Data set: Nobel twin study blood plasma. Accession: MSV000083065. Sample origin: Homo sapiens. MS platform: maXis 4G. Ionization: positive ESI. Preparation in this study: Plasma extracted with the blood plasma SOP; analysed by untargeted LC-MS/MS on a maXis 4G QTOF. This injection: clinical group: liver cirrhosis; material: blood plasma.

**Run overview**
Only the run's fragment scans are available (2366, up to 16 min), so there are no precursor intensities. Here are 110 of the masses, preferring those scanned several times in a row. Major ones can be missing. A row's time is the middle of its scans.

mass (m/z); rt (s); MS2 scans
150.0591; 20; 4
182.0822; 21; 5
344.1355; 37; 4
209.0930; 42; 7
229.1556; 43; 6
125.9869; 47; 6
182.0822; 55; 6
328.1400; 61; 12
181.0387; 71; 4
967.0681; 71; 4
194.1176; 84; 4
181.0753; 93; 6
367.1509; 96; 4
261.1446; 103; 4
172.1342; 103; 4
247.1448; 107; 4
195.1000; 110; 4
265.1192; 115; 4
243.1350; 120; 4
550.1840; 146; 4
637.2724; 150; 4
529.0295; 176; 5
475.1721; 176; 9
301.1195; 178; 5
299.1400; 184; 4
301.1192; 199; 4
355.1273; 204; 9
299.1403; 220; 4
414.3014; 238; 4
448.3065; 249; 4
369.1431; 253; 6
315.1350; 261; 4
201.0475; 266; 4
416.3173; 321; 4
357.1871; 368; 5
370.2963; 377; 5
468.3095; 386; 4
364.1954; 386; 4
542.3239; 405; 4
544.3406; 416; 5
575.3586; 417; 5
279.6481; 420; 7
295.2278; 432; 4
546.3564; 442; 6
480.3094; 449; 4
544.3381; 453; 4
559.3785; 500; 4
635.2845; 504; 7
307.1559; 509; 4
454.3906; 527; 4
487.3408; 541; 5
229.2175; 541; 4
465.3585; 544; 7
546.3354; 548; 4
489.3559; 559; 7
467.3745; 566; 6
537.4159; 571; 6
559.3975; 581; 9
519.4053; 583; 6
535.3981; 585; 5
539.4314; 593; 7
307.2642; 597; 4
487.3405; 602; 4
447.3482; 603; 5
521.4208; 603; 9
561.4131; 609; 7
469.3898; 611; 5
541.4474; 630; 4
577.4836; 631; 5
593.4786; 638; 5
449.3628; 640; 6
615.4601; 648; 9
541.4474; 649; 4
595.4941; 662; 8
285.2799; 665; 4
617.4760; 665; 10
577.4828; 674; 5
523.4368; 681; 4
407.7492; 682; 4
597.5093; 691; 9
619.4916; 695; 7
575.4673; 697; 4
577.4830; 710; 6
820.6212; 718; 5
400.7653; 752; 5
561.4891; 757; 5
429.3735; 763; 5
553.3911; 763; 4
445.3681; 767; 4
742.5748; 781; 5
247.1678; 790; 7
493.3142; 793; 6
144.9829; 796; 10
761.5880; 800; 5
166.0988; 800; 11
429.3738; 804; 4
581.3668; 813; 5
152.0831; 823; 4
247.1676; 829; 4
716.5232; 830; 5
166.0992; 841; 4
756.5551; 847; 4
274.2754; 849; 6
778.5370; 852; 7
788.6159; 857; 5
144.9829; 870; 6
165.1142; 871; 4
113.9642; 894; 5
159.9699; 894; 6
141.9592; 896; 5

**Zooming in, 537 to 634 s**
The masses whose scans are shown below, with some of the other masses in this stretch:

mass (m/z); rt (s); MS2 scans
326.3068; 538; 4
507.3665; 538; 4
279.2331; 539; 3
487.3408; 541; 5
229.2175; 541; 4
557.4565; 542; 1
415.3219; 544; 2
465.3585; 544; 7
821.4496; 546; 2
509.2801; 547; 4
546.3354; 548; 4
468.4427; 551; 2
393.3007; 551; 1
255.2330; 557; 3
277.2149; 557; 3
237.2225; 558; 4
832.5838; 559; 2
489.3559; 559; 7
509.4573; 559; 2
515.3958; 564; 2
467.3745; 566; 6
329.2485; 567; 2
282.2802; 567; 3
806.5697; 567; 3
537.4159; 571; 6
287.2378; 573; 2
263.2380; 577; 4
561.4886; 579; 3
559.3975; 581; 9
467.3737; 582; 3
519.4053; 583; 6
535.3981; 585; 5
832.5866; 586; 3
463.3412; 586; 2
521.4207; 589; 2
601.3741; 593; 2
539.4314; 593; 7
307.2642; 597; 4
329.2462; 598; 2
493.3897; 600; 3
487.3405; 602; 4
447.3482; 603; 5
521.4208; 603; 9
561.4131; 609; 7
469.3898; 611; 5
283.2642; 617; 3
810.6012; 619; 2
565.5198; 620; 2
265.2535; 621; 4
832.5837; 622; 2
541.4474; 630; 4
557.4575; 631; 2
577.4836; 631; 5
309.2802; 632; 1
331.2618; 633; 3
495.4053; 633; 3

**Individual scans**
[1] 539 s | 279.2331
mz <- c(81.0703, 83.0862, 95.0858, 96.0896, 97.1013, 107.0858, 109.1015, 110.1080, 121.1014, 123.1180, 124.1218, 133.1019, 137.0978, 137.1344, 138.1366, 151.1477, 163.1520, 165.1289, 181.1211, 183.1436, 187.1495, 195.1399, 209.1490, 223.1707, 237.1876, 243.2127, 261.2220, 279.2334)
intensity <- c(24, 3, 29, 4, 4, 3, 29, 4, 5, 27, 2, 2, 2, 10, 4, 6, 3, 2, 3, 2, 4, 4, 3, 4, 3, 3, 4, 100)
The ion is C18H31O2+. (p = 1.00). Class: Fatty Acyls.
Peak assignments: 81.0703 C6H9+; 83.0862 C6H11+; 95.0858 C7H11+; 97.1013 C7H13+; 107.0858 C8H11+; 109.1015 C8H13+; 121.1014 C9H13+; 123.1180 C9H15+; 133.1019 C10H13+; 165.1289 C11H17O+; 195.1399 C12H19O2+; 223.1707 C14H23O2+; 237.1876 C15H25O2+; 243.2127 C18H27+; 261.2220 C18H29O+; 279.2334 precursor

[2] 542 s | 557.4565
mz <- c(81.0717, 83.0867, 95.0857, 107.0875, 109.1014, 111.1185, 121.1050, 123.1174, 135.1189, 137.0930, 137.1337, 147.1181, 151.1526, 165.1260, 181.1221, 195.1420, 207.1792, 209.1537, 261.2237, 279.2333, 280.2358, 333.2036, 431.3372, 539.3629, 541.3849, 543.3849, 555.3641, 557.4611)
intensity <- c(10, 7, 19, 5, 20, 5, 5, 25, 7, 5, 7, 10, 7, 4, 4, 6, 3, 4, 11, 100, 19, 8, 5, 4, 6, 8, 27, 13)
The ion is C36H61O4+. (p = 1.00). Class: Fatty Acyls.
Peak assignments: 83.0867 C6H11+; 95.0857 C7H11+; 109.1014 C8H13+; 123.1174 C9H15+; 137.1337 C10H17+; 147.1181 C11H15+; 209.1537 C13H21O2+; 261.2237 C18H29O+; 279.2333 C18H31O2+; 557.4611 precursor

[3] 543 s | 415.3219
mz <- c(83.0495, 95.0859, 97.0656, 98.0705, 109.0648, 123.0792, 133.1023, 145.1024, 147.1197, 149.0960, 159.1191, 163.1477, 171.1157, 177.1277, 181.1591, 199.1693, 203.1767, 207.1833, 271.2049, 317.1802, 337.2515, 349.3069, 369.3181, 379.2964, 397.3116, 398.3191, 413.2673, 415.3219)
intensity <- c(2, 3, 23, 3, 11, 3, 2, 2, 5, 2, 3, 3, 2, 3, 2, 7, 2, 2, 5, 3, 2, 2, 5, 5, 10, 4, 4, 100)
The ion is C27H43O3+. (p = 0.99). Class: Steroids and steroid derivatives.
Chance of each structure for C27H42O3 [M+H]+: C=C(CC(O)C(C)C1CCC2C3CCC4=CC(=O)CCC4(C)C3CCC12C)C(C)O, p=0.05; CC1CC(C)OC(C(C)C2CCC3C4CCC5=CC(=O)CCC5(C)C4CCC23C)O1, p=0.04; CC(CCCC(C)C1CCC2C3CCC4=CC(=O)CCC4(C)C3CCC12C)=C(O)O, p=0.04; CC(CO)CCCC(C)C1C(=O)CC2C3CCC4=CC(=O)CCC4(C)C3CCC21C, p=0.03; not listed, p=0.84
Peak assignments: 83.0495 C5H7O+; 95.0859 C7H11+; 97.0656 C6H9O+; 109.0648 C7H9O+; 133.1023 C10H13+; 145.1024 C11H13+; 149.0960 C10H13O+; 177.1277 C12H17O+; 181.1591 C12H21O+; 199.1693 C12H23O2+; 369.3181 C26H41O+; 397.3116 C27H41O2+; 398.3191 C27H42O2+•; 415.3219 precursor

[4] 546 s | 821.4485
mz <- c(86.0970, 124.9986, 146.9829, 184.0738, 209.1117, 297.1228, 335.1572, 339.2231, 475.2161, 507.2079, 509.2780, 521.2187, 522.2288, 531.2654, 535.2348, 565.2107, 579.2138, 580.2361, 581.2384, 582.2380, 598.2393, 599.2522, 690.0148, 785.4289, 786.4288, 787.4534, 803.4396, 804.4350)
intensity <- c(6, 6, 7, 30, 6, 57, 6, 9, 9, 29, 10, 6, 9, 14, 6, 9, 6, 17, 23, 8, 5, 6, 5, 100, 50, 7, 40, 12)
Precursor loses H2O to 803.4396, 2 H2O to 785.4289. Fragments with one fitting formula: 86.0970 C5H12N+.

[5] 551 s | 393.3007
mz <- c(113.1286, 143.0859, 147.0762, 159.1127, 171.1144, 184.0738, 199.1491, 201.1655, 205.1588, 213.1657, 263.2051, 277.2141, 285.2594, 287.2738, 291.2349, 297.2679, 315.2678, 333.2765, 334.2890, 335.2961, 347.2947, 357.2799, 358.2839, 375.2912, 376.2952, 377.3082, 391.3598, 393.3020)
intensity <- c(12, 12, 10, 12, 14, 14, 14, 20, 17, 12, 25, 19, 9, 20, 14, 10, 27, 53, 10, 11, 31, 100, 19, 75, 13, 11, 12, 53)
The ion is C24H41O4+. (p = 0.97).
Peak assignments: 143.0859 C11H11+; 199.1491 C15H19+; 201.1655 C15H21+; 205.1588 C14H21O+; 213.1657 C16H21+; 285.2594 C21H33+; 287.2738 C21H35+; 291.2349 C19H31O2+; 315.2678 C22H35O+; 335.2961 C22H39O2+; 347.2947 C23H39O2+; 357.2799 C24H37O2+; 375.2912 C24H39O3+; 393.3020 precursor

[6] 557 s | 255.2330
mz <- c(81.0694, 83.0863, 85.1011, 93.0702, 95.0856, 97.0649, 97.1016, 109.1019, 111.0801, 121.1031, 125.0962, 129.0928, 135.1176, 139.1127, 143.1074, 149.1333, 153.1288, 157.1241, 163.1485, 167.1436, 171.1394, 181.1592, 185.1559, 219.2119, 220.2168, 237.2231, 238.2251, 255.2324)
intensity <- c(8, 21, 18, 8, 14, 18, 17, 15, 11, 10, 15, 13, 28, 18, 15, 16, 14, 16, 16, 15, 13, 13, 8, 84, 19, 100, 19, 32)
The ion is C16H31O2+. (p = 1.00).
Peak assignments: 81.0694 C6H9+; 83.0863 C6H11+; 85.1011 C6H13+; 93.0702 C7H9+; 95.0856 C7H11+; 97.0649 C6H9O+; 97.1016 C7H13+; 109.1019 C8H13+; 111.0801 C7H11O+; 125.0962 C8H13O+; 135.1176 C10H15+; 139.1127 C9H15O+; 143.1074 C8H15O2+; 153.1288 C10H17O+; 157.1241 C9H17O2+; 167.1436 C11H19O+; 171.1394 C10H19O2+; 181.1592 C12H21O+; 219.2119 C16H27+; 237.2231 C16H29O+; 255.2324 precursor

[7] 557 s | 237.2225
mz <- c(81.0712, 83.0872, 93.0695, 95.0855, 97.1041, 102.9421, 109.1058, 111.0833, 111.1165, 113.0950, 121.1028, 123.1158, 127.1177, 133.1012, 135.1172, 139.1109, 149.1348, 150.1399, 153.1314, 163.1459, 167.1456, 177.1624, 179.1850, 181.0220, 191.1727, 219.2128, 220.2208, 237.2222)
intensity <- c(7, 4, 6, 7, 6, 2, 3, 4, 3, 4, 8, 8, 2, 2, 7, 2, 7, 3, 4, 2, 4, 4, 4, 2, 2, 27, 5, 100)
The ion is C16H29O+. (p = 1.00).
Chance of each structure for C16H28O [M+H]+: Ambroxide, CC1(C)CCCC2(C)C1CCC1(C)OCCC12, p=0.19; not listed, p=0.81
Peak assignments: 81.0712 C6H9+; 93.0695 C7H9+; 95.0855 C7H11+; 111.1165 C8H15+; 135.1172 C10H15+; 219.2128 C16H27+; 237.2222 precursor

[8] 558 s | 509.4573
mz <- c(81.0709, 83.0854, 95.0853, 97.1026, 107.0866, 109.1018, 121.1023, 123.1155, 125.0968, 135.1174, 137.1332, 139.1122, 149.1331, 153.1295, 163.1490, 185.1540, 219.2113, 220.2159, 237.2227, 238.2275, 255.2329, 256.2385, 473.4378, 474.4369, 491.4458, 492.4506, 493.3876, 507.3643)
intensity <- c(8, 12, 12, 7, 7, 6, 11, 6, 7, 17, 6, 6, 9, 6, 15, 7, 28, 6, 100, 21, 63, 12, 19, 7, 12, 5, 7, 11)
The ion is C32H61O4+. (p = 1.00).
Peak assignments: 81.0709 C6H9+; 83.0854 C6H11+; 95.0853 C7H11+; 97.1026 C7H13+; 107.0866 C8H11+; 109.1018 C8H13+; 121.1023 C9H13+; 125.0968 C8H13O+; 135.1174 C10H15+; 137.1332 C10H17+; 139.1122 C9H15O+; 149.1331 C11H17+; 163.1490 C12H19+; 185.1540 C11H21O2+; 219.2113 C16H27+; 237.2227 C16H29O+; 255.2329 C16H31O2+; 473.4378 C32H57O2+; 491.4458 C32H59O3+

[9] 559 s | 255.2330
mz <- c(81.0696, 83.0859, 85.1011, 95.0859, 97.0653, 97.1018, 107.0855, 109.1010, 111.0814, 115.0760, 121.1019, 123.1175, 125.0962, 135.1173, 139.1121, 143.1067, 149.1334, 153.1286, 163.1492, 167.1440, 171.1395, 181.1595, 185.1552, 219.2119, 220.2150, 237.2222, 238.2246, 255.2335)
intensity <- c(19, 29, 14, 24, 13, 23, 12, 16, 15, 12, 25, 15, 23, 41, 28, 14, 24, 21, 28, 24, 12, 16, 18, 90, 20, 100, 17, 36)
The ion is C16H31O2+. (p = 1.00).
Peak assignments: 81.0696 C6H9+; 83.0859 C6H11+; 85.1011 C6H13+; 95.0859 C7H11+; 97.0653 C6H9O+; 97.1018 C7H13+; 107.0855 C8H11+; 109.1010 C8H13+; 111.0814 C7H11O+; 115.0760 C6H11O2+; 121.1019 C9H13+; 123.1175 C9H15+; 125.0962 C8H13O+; 135.1173 C10H15+; 139.1121 C9H15O+; 143.1067 C8H15O2+; 153.1286 C10H17O+; 167.1440 C11H19O+; 171.1395 C10H19O2+; 181.1595 C12H21O+; 185.1552 C11H21O2+; 219.2119 C16H27+; 237.2222 C16H29O+; 255.2335 precursor

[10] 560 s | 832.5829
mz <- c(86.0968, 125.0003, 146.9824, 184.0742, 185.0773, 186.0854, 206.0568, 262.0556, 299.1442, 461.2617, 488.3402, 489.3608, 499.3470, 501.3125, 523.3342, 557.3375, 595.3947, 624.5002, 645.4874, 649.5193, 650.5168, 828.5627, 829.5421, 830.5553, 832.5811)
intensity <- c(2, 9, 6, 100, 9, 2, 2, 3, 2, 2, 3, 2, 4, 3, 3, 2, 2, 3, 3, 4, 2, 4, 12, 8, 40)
Likely formula C48H82NO8P ([M+H]+, ion C48H83NO8P+). (p = 0.93). Class: Glycerophospholipids.
Peak assignments: 125.0003 C2H6O4P+; 184.0742 C5H15NO4P+; 832.5811 precursor

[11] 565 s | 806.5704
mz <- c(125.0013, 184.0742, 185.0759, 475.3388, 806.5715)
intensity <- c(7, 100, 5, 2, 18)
Fragments are those of a phosphatidylcholine. Mass fits PC 38:6, C46H80NO8P, as [M+H]+.
Peak assignments: 125.0013 C2H6O4P+; 184.0742 C5H15NO4P+; 806.5715 precursor

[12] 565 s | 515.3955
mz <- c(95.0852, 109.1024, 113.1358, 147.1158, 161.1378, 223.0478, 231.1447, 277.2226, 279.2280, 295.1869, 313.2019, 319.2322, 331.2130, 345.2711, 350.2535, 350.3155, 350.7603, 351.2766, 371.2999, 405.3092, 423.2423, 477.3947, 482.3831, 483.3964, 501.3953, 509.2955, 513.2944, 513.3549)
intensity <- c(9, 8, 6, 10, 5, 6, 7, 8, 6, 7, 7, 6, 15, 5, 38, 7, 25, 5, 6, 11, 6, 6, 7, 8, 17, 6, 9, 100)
Ion formula probably C29H55O7+. Much of the strong signal is not assigned to this ion.

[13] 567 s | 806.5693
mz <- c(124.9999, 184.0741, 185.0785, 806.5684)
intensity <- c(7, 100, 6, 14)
Level 3: PC 38:6 | C46H80NO8P | [M+H]+.
Peak assignments: 124.9999 C2H6O4P+; 184.0741 C5H15NO4P+; 806.5684 precursor

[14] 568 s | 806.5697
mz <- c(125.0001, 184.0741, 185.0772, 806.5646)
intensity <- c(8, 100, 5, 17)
[M+H]+ of PC 38:6, C46H80NO8P. (p = 0.96).
Peak assignments: 125.0001 C2H6O4P+; 184.0741 C5H15NO4P+; 806.5646 precursor

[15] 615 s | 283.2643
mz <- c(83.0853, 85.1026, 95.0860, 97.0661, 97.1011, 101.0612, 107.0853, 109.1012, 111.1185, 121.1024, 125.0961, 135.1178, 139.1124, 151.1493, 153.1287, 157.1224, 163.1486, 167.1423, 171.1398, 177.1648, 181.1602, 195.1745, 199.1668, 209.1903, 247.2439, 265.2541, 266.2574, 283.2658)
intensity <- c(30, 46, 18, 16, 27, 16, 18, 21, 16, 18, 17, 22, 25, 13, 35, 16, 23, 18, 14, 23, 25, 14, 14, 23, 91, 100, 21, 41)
The ion is C18H35O2+. (p = 1.00).
Peak assignments: 83.0853 C6H11+; 85.1026 C6H13+; 95.0860 C7H11+; 97.0661 C6H9O+; 97.1011 C7H13+; 101.0612 C5H9O2+; 107.0853 C8H11+; 109.1012 C8H13+; 121.1024 C9H13+; 125.0961 C8H13O+; 135.1178 C10H15+; 139.1124 C9H15O+; 151.1493 C11H19+; 153.1287 C10H17O+; 157.1224 C9H17O2+; 171.1398 C10H19O2+; 181.1602 C12H21O+; 195.1745 C13H23O+; 209.1903 C14H25O+; 247.2439 C18H31+; 265.2541 C18H33O+; 283.2658 precursor

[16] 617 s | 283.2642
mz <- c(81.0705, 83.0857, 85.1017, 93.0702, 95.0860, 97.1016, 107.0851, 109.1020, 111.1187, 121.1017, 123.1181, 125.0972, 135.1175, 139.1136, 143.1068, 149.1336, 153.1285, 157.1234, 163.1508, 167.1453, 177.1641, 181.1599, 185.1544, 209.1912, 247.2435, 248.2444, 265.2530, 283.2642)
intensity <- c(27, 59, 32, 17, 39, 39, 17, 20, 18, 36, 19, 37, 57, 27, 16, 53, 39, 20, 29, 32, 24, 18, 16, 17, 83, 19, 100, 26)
The ion is C18H35O2+. (p = 1.00).
Peak assignments: 81.0705 C6H9+; 83.0857 C6H11+; 85.1017 C6H13+; 93.0702 C7H9+; 95.0860 C7H11+; 97.1016 C7H13+; 107.0851 C8H11+; 109.1020 C8H13+; 121.1017 C9H13+; 123.1181 C9H15+; 125.0972 C8H13O+; 135.1175 C10H15+; 143.1068 C8H15O2+; 149.1336 C11H17+; 153.1285 C10H17O+; 157.1234 C9H17O2+; 181.1599 C12H21O+; 185.1544 C11H21O2+; 209.1912 C14H25O+; 247.2435 C18H31+; 265.2530 C18H33O+; 283.2642 precursor

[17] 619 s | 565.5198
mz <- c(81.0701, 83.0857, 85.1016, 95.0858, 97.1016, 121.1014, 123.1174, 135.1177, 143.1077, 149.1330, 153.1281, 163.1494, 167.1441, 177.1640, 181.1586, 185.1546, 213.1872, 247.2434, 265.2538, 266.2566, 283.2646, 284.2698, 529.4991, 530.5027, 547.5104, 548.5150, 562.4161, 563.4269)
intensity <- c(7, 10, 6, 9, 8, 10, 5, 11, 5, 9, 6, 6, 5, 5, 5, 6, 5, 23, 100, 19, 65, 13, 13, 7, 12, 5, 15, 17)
The ion is C36H69O4+. (p = 1.00). Class: Fatty Acyls.
Peak assignments: 81.0701 C6H9+; 83.0857 C6H11+; 85.1016 C6H13+; 95.0858 C7H11+; 97.1016 C7H13+; 121.1014 C9H13+; 123.1174 C9H15+; 135.1177 C10H15+; 143.1077 C8H15O2+; 149.1330 C11H17+; 153.1281 C10H17O+; 163.1494 C12H19+; 167.1441 C11H19O+; 177.1640 C13H21+; 181.1586 C12H21O+; 185.1546 C11H21O2+; 213.1872 C13H25O2+; 247.2434 C18H31+; 265.2538 C18H33O+; 283.2646 C18H35O2+; 529.4991 C36H65O2+; 547.5104 C36H67O3+

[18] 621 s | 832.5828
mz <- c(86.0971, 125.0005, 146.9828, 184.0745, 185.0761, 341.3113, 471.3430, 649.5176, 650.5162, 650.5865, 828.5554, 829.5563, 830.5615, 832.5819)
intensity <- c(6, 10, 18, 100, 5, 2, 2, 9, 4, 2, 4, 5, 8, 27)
The ion is C46H84NNaO8P+. (p = 0.96). Class: Glycerophospholipids. Another ion of the same compound would help confirm this.
Peak assignments: 86.0971 C5H12N+; 146.9828 C2H5NaO4P+; 832.5819 precursor

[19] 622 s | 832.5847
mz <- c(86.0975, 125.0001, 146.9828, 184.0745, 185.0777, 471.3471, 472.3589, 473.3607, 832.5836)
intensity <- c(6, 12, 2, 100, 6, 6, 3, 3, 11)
The ion is C46H84NNaO8P+. (p = 0.96). Class: Glycerophospholipids. Another ion of the same compound would help confirm this.
Peak assignments: 86.0975 C5H12N+; 832.5836 precursor

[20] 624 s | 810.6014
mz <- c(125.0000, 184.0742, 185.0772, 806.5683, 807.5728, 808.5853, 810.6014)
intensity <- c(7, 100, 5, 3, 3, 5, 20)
[M+H]+ of PC 38:4, C46H84NO8P (rule-based lipid annotation).
Peak assignments: 125.0000 C2H6O4P+; 184.0742 C5H15NO4P+; 810.6014 precursor

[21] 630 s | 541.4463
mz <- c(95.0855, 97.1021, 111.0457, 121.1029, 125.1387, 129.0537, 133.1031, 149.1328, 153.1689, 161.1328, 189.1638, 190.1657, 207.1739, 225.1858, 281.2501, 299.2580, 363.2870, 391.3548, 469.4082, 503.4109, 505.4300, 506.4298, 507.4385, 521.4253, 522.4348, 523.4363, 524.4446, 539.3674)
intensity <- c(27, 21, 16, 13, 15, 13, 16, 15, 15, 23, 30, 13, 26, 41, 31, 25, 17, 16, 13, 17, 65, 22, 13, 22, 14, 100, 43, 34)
Ion formula probably C32H61O6+. (p = 0.78).
Peak assignments: 95.0855 C7H11+; 97.1021 C7H13+; 149.1328 C11H17+; 161.1328 C12H17+; 189.1638 C14H21+; 225.1858 C14H25O2+; 281.2501 C18H33O2+; 299.2580 C18H35O3+; 469.4082 C32H53O2+; 505.4300 C32H57O4+; 523.4363 C32H59O5+

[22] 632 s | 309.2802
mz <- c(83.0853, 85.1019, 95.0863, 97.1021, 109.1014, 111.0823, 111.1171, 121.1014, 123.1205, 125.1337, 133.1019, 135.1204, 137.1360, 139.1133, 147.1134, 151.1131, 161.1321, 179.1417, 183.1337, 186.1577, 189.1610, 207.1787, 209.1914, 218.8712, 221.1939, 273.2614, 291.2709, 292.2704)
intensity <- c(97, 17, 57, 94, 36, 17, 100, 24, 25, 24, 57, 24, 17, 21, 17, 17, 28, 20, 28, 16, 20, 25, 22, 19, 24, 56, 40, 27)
The ion is C20H37O2+. (p = 1.00). Class: Fatty Acyls.
Peak assignments: 83.0853 C6H11+; 85.1019 C6H13+; 95.0863 C7H11+; 97.1021 C7H13+; 109.1014 C8H13+; 111.1171 C8H15+; 121.1014 C9H13+; 125.1337 C9H17+; 133.1019 C10H13+; 139.1133 C9H15O+; 151.1131 C10H15O+; 209.1914 C14H25O+; 291.2709 C20H35O+

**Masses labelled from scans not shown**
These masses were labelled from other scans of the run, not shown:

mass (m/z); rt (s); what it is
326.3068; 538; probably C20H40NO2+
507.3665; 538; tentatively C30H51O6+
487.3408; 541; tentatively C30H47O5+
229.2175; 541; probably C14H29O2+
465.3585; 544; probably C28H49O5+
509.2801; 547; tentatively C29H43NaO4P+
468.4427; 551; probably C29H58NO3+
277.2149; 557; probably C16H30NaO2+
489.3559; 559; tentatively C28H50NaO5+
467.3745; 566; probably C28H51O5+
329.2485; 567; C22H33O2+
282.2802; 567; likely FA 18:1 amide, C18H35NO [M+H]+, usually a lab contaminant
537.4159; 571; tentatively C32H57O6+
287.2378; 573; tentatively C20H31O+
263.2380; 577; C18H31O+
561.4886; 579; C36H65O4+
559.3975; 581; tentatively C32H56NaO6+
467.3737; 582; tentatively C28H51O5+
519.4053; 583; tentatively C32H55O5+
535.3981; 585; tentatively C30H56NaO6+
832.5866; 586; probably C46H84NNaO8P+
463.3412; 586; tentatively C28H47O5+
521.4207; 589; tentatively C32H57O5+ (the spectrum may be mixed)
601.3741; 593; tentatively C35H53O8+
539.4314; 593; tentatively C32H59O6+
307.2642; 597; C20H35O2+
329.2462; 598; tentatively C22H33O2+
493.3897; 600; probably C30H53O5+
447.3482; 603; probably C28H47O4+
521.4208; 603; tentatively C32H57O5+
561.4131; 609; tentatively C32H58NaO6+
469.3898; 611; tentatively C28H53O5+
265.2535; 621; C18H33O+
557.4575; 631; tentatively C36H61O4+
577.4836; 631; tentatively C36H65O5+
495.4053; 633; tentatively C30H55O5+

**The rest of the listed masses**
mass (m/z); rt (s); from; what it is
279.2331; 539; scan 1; C18H31O2+
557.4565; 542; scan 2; C36H61O4+
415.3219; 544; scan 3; C27H43O3+
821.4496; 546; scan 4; not assigned
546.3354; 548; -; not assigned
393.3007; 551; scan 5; C24H41O4+
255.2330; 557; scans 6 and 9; C16H31O2+
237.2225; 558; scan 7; C16H29O+
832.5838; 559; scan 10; probably C48H82NO8P [M+H]+
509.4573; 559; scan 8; C32H61O4+
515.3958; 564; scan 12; tentatively C29H55O7+ (the spectrum may be mixed)
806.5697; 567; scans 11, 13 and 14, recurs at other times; PC 38:6, C46H80NO8P [M+H]+ (perhaps background, or a peak's tail)
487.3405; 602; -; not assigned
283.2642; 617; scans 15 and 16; C18H35O2+
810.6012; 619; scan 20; PC 38:4, C46H84NO8P [M+H]+
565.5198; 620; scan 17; C36H69O4+
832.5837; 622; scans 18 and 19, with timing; probably [M+Na]+ of the molecule that gives 810.6012 (PC 38:4)
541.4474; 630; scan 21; tentatively C32H61O6+
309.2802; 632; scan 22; C20H37O2+
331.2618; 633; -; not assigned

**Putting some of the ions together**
- At 619 s, 2 masses probably come from one molecule, PC 38:4 (C46H84NO8P): 810.6012 [M+H]+ and 832.5837 [M+Na]+.